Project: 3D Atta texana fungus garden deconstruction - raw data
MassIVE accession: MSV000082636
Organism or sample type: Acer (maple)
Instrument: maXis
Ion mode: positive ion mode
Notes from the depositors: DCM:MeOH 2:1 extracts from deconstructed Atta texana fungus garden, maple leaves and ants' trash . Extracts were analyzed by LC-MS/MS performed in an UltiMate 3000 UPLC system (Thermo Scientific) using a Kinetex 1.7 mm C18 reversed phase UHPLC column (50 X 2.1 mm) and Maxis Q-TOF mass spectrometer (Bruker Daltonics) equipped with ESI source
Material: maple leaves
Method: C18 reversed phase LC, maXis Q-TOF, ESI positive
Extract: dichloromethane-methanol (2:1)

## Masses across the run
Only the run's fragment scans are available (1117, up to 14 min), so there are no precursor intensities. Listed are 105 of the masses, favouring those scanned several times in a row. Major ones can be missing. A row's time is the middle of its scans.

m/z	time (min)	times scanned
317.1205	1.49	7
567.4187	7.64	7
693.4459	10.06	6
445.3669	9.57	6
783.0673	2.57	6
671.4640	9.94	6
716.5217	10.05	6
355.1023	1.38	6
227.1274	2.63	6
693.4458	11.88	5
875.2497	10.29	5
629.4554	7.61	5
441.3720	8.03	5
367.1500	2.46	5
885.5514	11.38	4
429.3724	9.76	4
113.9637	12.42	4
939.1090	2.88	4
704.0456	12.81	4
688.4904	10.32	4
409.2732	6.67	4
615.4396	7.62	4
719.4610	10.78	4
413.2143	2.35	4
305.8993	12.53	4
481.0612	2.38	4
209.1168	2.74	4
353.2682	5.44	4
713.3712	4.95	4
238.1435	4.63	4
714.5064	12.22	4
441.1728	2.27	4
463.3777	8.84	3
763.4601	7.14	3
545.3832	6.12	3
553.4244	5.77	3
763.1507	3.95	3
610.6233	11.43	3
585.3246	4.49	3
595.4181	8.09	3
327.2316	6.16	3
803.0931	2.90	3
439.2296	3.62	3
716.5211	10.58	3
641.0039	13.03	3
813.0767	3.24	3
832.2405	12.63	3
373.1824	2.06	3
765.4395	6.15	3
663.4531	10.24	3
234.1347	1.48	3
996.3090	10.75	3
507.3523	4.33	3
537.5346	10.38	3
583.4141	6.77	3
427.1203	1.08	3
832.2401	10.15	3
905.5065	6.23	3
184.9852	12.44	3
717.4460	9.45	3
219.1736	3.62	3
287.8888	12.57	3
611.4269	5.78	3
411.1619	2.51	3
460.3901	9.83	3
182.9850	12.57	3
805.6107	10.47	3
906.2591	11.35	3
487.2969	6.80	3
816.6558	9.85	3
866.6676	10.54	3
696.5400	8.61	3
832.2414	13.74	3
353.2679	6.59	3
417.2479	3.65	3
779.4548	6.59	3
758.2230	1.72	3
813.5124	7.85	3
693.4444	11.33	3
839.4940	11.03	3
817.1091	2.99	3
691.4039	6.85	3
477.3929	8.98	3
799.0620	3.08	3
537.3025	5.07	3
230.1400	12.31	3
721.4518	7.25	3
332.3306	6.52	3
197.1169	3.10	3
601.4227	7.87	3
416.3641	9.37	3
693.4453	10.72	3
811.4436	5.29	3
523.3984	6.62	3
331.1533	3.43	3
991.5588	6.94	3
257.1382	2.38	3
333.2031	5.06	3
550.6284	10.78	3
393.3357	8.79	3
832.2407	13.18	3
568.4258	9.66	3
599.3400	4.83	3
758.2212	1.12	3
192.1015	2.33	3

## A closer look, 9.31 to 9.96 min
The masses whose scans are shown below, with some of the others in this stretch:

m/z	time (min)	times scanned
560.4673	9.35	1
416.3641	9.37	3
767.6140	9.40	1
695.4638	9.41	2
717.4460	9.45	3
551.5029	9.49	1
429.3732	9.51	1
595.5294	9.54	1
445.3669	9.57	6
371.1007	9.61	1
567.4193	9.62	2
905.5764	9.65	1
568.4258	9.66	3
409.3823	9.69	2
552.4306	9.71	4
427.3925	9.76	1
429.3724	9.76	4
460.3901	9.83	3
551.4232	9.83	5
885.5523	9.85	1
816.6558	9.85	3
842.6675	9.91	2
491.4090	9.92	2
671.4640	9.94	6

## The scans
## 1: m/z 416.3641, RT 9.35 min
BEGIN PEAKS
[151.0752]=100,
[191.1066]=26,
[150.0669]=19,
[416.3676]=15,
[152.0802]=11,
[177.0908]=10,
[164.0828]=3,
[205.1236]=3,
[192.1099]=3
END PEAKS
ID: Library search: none. Ranked ion formulas (unconfirmed): C24H51NO2P+, score 0.08.

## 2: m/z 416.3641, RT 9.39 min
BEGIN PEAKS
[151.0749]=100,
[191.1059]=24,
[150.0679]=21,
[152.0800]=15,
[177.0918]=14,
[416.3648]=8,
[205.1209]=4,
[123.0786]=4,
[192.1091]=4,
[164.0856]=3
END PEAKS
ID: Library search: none. Ranked ion formulas (unconfirmed): C24H51NO2P+, score 0.10.

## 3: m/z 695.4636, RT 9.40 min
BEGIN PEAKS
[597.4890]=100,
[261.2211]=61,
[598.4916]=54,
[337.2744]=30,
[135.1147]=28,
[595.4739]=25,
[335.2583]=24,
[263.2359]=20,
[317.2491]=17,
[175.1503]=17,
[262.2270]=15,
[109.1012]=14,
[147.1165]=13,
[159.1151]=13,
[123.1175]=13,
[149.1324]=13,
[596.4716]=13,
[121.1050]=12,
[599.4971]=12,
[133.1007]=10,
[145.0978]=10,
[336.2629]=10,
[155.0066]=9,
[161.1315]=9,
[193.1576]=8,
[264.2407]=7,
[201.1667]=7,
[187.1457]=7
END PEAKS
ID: Ion C39H68O8P+, likely [M+H]+ of C39H67O8P; structure open. Estimated probability 0.93. Class: Glycerophospholipids.
Assigned peaks:
- 109.1012 = C8H13+
- 123.1175 = C9H15+
- 133.1007 = C10H13+
- 147.1165 = C11H15+
- 149.1324 = C11H17+
- 161.1315 = C12H17+
- 193.1576 = C13H21O+
- 261.2211 = C18H29O+
- 263.2359 = C18H31O+
- 335.2583 = C21H35O3+
- 337.2744 = C21H37O3+
- 595.4739 = C39H63O4+
- 597.4890 = C39H65O4+ (loss of H3PO4)

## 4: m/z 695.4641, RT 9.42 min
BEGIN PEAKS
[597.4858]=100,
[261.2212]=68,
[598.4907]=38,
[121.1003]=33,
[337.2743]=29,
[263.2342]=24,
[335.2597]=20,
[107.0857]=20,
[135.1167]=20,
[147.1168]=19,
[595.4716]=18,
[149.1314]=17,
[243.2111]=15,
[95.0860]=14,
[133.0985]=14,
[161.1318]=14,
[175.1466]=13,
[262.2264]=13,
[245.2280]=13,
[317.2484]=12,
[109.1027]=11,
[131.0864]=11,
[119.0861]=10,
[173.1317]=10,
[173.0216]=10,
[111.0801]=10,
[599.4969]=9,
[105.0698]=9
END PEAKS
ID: Ion C39H68O8P+, likely [M+H]+ of C39H67O8P; structure open. Estimated probability 0.93. Class: Glycerophospholipids.
Assigned peaks:
- 95.0860 = C7H11+
- 105.0698 = C8H9+
- 107.0857 = C8H11+
- 111.0801 = C7H11O+
- 119.0861 = C9H11+
- 121.1003 = C9H13+
- 131.0864 = C10H11+
- 135.1167 = C10H15+
- 147.1168 = C11H15+
- 149.1314 = C11H17+
- 161.1318 = C12H17+
- 173.0216 = C3H10O6P+
- 173.1317 = C13H17+
- 243.2111 = C18H27+
- 261.2212 = C18H29O+
- 317.2484 = C21H33O2+
- 337.2743 = C21H37O3+
- 595.4716 = C39H63O4+
- 597.4858 = C39H65O4+ (loss of H3PO4)

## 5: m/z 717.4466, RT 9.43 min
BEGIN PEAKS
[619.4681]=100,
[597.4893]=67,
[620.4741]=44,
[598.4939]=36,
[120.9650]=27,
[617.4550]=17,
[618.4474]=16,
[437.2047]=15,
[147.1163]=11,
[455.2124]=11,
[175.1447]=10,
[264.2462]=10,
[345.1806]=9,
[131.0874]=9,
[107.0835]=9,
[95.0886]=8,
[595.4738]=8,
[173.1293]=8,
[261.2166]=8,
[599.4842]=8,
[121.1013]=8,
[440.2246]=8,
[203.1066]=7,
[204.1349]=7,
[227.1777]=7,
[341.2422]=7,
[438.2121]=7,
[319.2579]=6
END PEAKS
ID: Appears at about the same time as scan 3, and together they fit one molecule, C39H67O8P, as [M+H]+ there and [M+Na]+ here. So this ion is probably C39H67NaO8P+.
Assigned peaks:
- 121.1013 = C9H13+
- 147.1163 = C11H15+
- 203.1066 = C13H15O2+
- 437.2047 = C21H35NaO6P+
- 598.4939 = C37H67NaO4+•
- 619.4681 = C39H64NaO4+ (loss of H3PO4)

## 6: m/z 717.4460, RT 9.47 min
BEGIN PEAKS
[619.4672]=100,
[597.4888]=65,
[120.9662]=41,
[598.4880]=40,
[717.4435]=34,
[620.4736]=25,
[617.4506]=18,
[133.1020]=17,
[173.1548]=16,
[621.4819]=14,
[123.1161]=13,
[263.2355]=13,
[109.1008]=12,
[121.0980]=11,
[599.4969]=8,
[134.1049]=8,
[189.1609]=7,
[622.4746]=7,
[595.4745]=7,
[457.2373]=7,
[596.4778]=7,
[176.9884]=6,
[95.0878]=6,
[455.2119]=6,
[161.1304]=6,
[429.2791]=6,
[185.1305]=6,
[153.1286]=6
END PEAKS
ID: Comes out with scan 3, and the two masses fit one molecule, C39H67O8P, as [M+H]+ there and [M+Na]+ here. The ion is then C39H67NaO8P+.
Assigned peaks:
- 109.1008 = C8H13+
- 123.1161 = C9H15+
- 133.1020 = C10H13+
- 619.4672 = C39H64NaO4+ (loss of H3PO4)
- 621.4819 = C39H66NaO4+ (loss of HO4P)
- 717.4435 = C39H67NaO8P+ precursor

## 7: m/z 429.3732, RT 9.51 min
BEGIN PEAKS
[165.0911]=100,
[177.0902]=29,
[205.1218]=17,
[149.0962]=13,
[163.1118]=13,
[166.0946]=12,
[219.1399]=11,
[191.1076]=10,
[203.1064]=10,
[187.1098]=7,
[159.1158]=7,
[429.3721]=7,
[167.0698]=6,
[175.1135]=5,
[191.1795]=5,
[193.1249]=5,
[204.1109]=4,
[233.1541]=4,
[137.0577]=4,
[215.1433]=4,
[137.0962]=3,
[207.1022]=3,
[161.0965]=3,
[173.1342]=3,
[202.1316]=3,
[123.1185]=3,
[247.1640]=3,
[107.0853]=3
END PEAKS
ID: Ion formula C29H49O2+; adduct and structure open. Estimated probability 0.99. Class: Prenol lipids.
Assigned peaks:
- 149.0962 = C10H13O+
- 159.1158 = C12H15+
- 163.1118 = C11H15O+
- 165.0911 = C10H13O2+
- 177.0902 = C11H13O2+
- 191.1795 = C14H23+
- 203.1064 = C13H15O2+
- 205.1218 = C13H17O2+
- 429.3721 = C29H49O2+ precursor
Candidates, with the chance of each:
- 0.12 Cc1c(C)c2c(c(C)c1O)C=CC(C)(CCCC(C)CCCC(C)CCCC(C)C)O2 as [M+H]+
- 0.09 Tocopherylquinone, CC1=C(C)C(=O)C(CCC(C)(O)CCCC(C)CCCC(C)CCCC(C)C)=C(C)C1=O as [M+H-H2O]+
- 0.04 Cc1c(C)c2c(c(C)c1O)CCC(C)(CCCC(C)CCCC(C)CCCC(C)(C)O)O2 as [M+H-H2O]+
- 0.03 13-hydroxy-alpha-tocopherol, Cc1c(C)c2c(c(C)c1O)CCC(C)(CCCC(C)CCCC(C)CCCC(C)CO)O2 as [M+H-H2O]+
- 0.72 none of these

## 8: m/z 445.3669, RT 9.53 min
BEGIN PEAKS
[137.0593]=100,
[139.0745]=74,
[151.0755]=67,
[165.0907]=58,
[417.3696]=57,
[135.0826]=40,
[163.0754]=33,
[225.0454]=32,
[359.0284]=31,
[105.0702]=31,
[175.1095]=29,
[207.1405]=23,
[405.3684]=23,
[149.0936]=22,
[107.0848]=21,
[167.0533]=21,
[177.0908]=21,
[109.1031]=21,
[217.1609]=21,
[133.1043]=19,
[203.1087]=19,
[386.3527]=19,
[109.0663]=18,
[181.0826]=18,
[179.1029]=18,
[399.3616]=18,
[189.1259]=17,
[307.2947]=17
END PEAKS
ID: Tentative composition C29H49O3+.

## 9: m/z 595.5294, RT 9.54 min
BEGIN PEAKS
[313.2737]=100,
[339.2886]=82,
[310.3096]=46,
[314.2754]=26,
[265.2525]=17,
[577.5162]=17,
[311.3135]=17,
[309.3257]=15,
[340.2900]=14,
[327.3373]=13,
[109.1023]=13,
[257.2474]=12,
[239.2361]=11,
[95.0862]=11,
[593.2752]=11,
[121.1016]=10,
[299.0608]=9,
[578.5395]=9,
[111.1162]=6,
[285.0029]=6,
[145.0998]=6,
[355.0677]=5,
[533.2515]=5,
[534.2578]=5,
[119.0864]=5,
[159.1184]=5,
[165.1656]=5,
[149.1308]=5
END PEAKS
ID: Ion C37H71O5+, likely [M+H]+ of C37H70O5; structure open. Estimated probability 0.96. Class: Glycerolipids.
Assigned peaks:
- 95.0862 = C7H11+
- 111.1162 = C8H15+
- 121.1016 = C9H13+
- 239.2361 = C16H31O+
- 257.2474 = C16H33O2+
- 265.2525 = C18H33O+
- 313.2737 = C19H37O3+
- 339.2886 = C21H39O3+
- 577.5162 = C37H69O4+ (loss of H2O)

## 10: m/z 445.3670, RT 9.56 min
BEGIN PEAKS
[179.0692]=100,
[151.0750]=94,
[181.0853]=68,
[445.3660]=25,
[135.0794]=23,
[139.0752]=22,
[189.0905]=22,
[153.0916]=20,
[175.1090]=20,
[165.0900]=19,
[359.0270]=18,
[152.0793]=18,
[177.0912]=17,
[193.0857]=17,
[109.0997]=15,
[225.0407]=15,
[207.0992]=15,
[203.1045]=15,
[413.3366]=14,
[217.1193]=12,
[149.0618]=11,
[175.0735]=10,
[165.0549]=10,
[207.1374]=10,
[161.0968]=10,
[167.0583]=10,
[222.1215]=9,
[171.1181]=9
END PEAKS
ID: Tentative composition C29H49O3+. A better scan would help confirm this. Estimated probability 0.81.
Assigned peaks:
- 135.0794 = C9H11O+
- 139.0752 = C8H11O2+
- 151.0750 = C9H11O2+
- 153.0916 = C9H13O2+
- 161.0968 = C11H13O+
- 165.0549 = C9H9O3+
- 165.0900 = C10H13O2+
- 177.0912 = C11H13O2+
- 179.0692 = C10H11O3+
- 181.0853 = C10H13O3+
- 189.0905 = C12H13O2+
- 193.0857 = C11H13O3+
- 207.1374 = C13H19O2+
- 445.3660 = C29H49O3+ precursor

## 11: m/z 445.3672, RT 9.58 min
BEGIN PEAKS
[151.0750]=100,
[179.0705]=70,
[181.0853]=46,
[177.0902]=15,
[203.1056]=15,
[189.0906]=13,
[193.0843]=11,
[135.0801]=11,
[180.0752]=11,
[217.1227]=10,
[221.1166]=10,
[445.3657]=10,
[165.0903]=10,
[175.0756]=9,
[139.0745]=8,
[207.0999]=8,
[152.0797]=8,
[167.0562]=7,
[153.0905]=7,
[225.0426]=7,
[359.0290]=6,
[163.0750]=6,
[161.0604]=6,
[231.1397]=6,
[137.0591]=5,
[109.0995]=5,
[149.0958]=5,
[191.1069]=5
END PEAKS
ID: Tentative composition C29H49O3+. Estimated probability 0.81.
Assigned peaks:
- 135.0801 = C9H11O+
- 137.0591 = C8H9O2+
- 139.0745 = C8H11O2+
- 149.0958 = C10H13O+
- 151.0750 = C9H11O2+
- 153.0905 = C9H13O2+
- 161.0604 = C10H9O2+
- 163.0750 = C10H11O2+
- 165.0903 = C10H13O2+
- 175.0756 = C11H11O2+
- 177.0902 = C11H13O2+
- 179.0705 = C10H11O3+
- 181.0853 = C10H13O3+
- 189.0906 = C12H13O2+
- 191.1069 = C12H15O2+
- 203.1056 = C13H15O2+
- 217.1227 = C14H17O2+
- 221.1166 = C13H17O3+
- 445.3657 = C29H49O3+ precursor

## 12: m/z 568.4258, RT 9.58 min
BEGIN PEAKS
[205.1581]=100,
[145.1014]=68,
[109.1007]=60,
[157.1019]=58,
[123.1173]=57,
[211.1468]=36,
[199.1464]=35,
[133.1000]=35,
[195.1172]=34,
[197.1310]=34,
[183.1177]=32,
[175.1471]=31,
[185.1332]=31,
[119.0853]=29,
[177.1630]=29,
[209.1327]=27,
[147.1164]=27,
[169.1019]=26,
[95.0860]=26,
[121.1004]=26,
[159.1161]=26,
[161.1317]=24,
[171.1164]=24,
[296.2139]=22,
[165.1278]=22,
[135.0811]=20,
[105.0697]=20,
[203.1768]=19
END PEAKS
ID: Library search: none. No formula scored well. Small ions: 171.1164 C13H15+, 165.1278 C11H17O+, 161.1317 C12H17+, 159.1161 C12H15+, 147.1164 C11H15+, 145.1014 C11H13+, 123.1173 C9H15+, 121.1004 C9H13+, 119.0853 C9H11+, 109.1007 C8H13+, 105.0697 C8H9+, 95.0860 C7H11+.

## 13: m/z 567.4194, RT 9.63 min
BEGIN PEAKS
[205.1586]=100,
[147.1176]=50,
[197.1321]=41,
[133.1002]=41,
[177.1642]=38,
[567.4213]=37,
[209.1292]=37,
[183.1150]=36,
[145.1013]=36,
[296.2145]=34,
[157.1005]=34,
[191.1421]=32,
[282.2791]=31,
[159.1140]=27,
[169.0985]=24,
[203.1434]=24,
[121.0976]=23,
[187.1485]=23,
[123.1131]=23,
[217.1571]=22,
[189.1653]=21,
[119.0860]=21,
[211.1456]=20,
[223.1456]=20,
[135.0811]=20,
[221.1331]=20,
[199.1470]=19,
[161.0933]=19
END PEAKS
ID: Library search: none. No formula scored well. Small ions: 157.1005 C12H13+, 145.1013 C11H13+, 119.0860 C9H11+.

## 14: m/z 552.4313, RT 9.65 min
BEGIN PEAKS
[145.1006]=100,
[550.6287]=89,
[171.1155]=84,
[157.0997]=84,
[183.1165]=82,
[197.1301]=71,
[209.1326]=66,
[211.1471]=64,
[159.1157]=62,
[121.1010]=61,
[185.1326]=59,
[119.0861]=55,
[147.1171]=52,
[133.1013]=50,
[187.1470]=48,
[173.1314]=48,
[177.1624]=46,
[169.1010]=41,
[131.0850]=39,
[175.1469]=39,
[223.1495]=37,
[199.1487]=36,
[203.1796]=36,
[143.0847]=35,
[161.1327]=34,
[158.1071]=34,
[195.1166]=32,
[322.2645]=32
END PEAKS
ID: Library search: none. No formula scored well. Small ions: 169.1010 C13H13+, 161.1327 C12H17+, 147.1171 C11H15+, 145.1006 C11H13+, 143.0847 C11H11+, 133.1013 C10H13+, 131.0850 C10H11+, 121.1010 C9H13+, 119.0861 C9H11+.

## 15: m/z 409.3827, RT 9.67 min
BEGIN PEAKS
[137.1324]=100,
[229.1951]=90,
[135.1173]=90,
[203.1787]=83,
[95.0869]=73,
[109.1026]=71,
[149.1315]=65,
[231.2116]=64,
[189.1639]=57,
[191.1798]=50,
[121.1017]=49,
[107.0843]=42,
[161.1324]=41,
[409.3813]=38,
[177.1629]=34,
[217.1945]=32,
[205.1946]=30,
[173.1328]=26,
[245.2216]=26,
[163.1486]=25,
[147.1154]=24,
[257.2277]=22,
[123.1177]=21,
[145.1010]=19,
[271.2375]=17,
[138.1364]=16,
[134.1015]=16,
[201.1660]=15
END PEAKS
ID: Ion formula C30H49+; adduct and structure open. Estimated probability 1.00.
Assigned peaks:
- 121.1017 = C9H13+
- 135.1173 = C10H15+
- 137.1324 = C10H17+
- 145.1010 = C11H13+
- 149.1315 = C11H17+
- 161.1324 = C12H17+
- 163.1486 = C12H19+
- 173.1328 = C13H17+
- 177.1629 = C13H21+
- 189.1639 = C14H21+
- 191.1798 = C14H23+
- 203.1787 = C15H23+
- 205.1946 = C15H25+
- 217.1945 = C16H25+
- 229.1951 = C17H25+
- 231.2116 = C17H27+
- 409.3813 = C30H49+ precursor

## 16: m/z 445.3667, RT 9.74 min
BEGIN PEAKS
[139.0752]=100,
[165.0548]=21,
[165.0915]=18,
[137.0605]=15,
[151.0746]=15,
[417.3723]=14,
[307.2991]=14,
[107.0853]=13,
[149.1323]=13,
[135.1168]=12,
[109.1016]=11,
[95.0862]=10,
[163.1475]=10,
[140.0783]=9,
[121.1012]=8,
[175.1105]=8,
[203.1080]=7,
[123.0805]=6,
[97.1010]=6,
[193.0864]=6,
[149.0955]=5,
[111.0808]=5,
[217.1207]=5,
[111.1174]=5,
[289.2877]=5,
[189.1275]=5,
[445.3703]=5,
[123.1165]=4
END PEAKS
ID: Ion formula C29H49O3+; adduct and structure open. Estimated probability 0.98.
Assigned peaks:
- 95.0862 = C7H11+
- 97.1010 = C7H13+
- 107.0853 = C8H11+
- 109.1016 = C8H13+
- 111.0808 = C7H11O+
- 111.1174 = C8H15+
- 121.1012 = C9H13+
- 123.0805 = C8H11O+
- 123.1165 = C9H15+
- 135.1168 = C10H15+
- 137.0605 = C8H9O2+
- 139.0752 = C8H11O2+
- 149.0955 = C10H13O+
- 149.1323 = C11H17+
- 151.0746 = C9H11O2+
- 163.1475 = C12H19+
- 165.0548 = C9H9O3+
- 165.0915 = C10H13O2+
- 189.1275 = C13H17O+
- 193.0864 = C11H13O3+
- 289.2877 = C21H37+
- 307.2991 = C21H39O+
- 417.3723 = C28H49O2+ (loss of CO)
- 445.3703 = C29H49O3+ precursor

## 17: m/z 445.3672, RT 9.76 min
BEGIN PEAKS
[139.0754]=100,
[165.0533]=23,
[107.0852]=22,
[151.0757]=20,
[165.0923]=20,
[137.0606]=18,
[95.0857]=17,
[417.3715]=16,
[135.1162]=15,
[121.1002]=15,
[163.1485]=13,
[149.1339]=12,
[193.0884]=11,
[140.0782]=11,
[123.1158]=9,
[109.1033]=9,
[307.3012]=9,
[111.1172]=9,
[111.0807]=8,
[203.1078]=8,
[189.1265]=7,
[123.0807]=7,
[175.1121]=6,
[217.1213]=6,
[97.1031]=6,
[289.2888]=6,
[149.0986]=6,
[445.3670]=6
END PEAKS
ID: Ion formula C29H49O3+; adduct and structure open. Estimated probability 0.98.
Assigned peaks:
- 95.0857 = C7H11+
- 107.0852 = C8H11+
- 111.0807 = C7H11O+
- 111.1172 = C8H15+
- 121.1002 = C9H13+
- 123.0807 = C8H11O+
- 123.1158 = C9H15+
- 135.1162 = C10H15+
- 139.0754 = C8H11O2+
- 151.0757 = C9H11O2+
- 163.1485 = C12H19+
- 175.1121 = C12H15O+
- 189.1265 = C13H17O+
- 217.1213 = C14H17O2+
- 289.2888 = C21H37+
- 417.3715 = C28H49O2+ (loss of CO)
- 445.3670 = C29H49O3+ precursor
Candidates for C29H48O3 [M+H]+, with the chance of each:
- 0.08 Cc1c(C)c2c(c(C=O)c1O)CCC(C)(CCCC(C)CCCC(C)CCCC(C)C)O2
- 0.04 CC(=CCC1=C(C)C(=O)C2(C)OC2(C)C1=O)CCCC(C)CCCC(C)CCCC(C)C
- 0.88 none of these

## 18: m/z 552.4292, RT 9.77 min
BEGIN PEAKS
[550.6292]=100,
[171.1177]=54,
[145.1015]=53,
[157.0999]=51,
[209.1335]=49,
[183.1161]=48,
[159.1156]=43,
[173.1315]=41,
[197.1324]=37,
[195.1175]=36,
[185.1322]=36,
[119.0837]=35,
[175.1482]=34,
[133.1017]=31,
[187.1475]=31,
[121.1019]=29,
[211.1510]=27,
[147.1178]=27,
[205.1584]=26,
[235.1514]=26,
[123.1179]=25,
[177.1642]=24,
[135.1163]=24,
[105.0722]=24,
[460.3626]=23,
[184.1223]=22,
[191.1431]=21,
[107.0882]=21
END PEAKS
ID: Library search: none. No formula scored well. Small ions: 173.1315 C13H17+, 145.1015 C11H13+, 135.1163 C10H15+, 133.1017 C10H13+.

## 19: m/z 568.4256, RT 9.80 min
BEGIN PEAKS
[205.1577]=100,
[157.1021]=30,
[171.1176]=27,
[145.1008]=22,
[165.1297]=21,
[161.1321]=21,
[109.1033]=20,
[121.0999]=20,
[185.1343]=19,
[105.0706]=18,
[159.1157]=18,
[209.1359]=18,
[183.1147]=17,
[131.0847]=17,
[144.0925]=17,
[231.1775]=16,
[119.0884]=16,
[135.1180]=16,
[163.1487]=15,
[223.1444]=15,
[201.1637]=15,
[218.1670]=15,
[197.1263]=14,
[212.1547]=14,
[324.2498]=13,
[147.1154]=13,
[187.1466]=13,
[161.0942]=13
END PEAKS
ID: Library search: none. No formula scored well. Small ions: 163.1487 C12H19+, 161.1321 C12H17+, 145.1008 C11H13+, 131.0847 C10H11+.

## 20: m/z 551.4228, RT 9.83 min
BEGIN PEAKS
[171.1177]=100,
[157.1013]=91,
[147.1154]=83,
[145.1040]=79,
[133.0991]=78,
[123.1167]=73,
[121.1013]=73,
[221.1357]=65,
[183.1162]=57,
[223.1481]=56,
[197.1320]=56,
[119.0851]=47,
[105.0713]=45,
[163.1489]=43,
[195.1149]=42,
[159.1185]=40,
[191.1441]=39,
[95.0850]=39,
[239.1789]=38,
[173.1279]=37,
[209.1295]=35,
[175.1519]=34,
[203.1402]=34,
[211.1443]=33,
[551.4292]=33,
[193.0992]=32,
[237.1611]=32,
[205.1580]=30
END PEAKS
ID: Tentative composition C40H55O+.

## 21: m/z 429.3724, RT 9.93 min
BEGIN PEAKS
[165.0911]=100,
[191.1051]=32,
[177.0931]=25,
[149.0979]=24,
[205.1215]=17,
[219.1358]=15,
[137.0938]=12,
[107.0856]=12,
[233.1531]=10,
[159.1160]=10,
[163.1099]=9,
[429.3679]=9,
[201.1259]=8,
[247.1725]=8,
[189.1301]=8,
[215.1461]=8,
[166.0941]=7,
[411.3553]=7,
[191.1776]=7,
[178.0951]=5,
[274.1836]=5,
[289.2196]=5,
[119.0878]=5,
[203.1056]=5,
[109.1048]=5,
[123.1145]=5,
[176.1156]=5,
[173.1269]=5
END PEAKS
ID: Ion formula C29H49O2+; adduct and structure open. Estimated probability 0.99.
Assigned peaks:
- 107.0856 = C8H11+
- 159.1160 = C12H15+
- 165.0911 = C10H13O2+
- 203.1056 = C13H15O2+
- 205.1215 = C13H17O2+
- 233.1531 = C15H21O2+
- 429.3679 = C29H49O2+ precursor

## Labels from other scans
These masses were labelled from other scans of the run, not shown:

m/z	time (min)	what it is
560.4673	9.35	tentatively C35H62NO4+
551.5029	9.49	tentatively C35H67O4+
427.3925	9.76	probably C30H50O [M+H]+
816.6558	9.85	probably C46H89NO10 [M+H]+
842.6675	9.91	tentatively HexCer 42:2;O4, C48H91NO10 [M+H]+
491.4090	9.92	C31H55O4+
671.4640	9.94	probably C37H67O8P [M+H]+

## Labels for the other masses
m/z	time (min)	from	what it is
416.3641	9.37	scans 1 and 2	unknown
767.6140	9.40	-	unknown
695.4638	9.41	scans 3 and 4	probably C39H67O8P [M+H]+
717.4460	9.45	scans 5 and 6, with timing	probably [M+Na]+ of the molecule that gives 695.4638 (C39H67O8P)
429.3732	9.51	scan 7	C29H49O2+
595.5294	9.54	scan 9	probably C37H70O5 [M+H]+
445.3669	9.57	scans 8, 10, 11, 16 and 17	tentatively C29H49O3+
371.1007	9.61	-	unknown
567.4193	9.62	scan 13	unknown
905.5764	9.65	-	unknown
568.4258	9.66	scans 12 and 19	unknown
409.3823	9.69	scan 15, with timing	probably [M+H-H2O]+ of the molecule that gives 427.3925 (C30H50O)
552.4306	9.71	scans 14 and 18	unknown
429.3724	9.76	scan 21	C29H49O2+
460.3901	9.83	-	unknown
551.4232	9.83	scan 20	tentatively C40H55O+
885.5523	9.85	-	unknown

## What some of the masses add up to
- At 9.41 min, 2 masses probably come from one molecule, C39H67O8P: 695.4638 [M+H]+ and 717.4460 [M+Na]+.
- At 9.76 min, 2 masses probably come from one molecule, C30H50O: 427.3925 [M+H]+ and 409.3823 [M+H-H2O]+.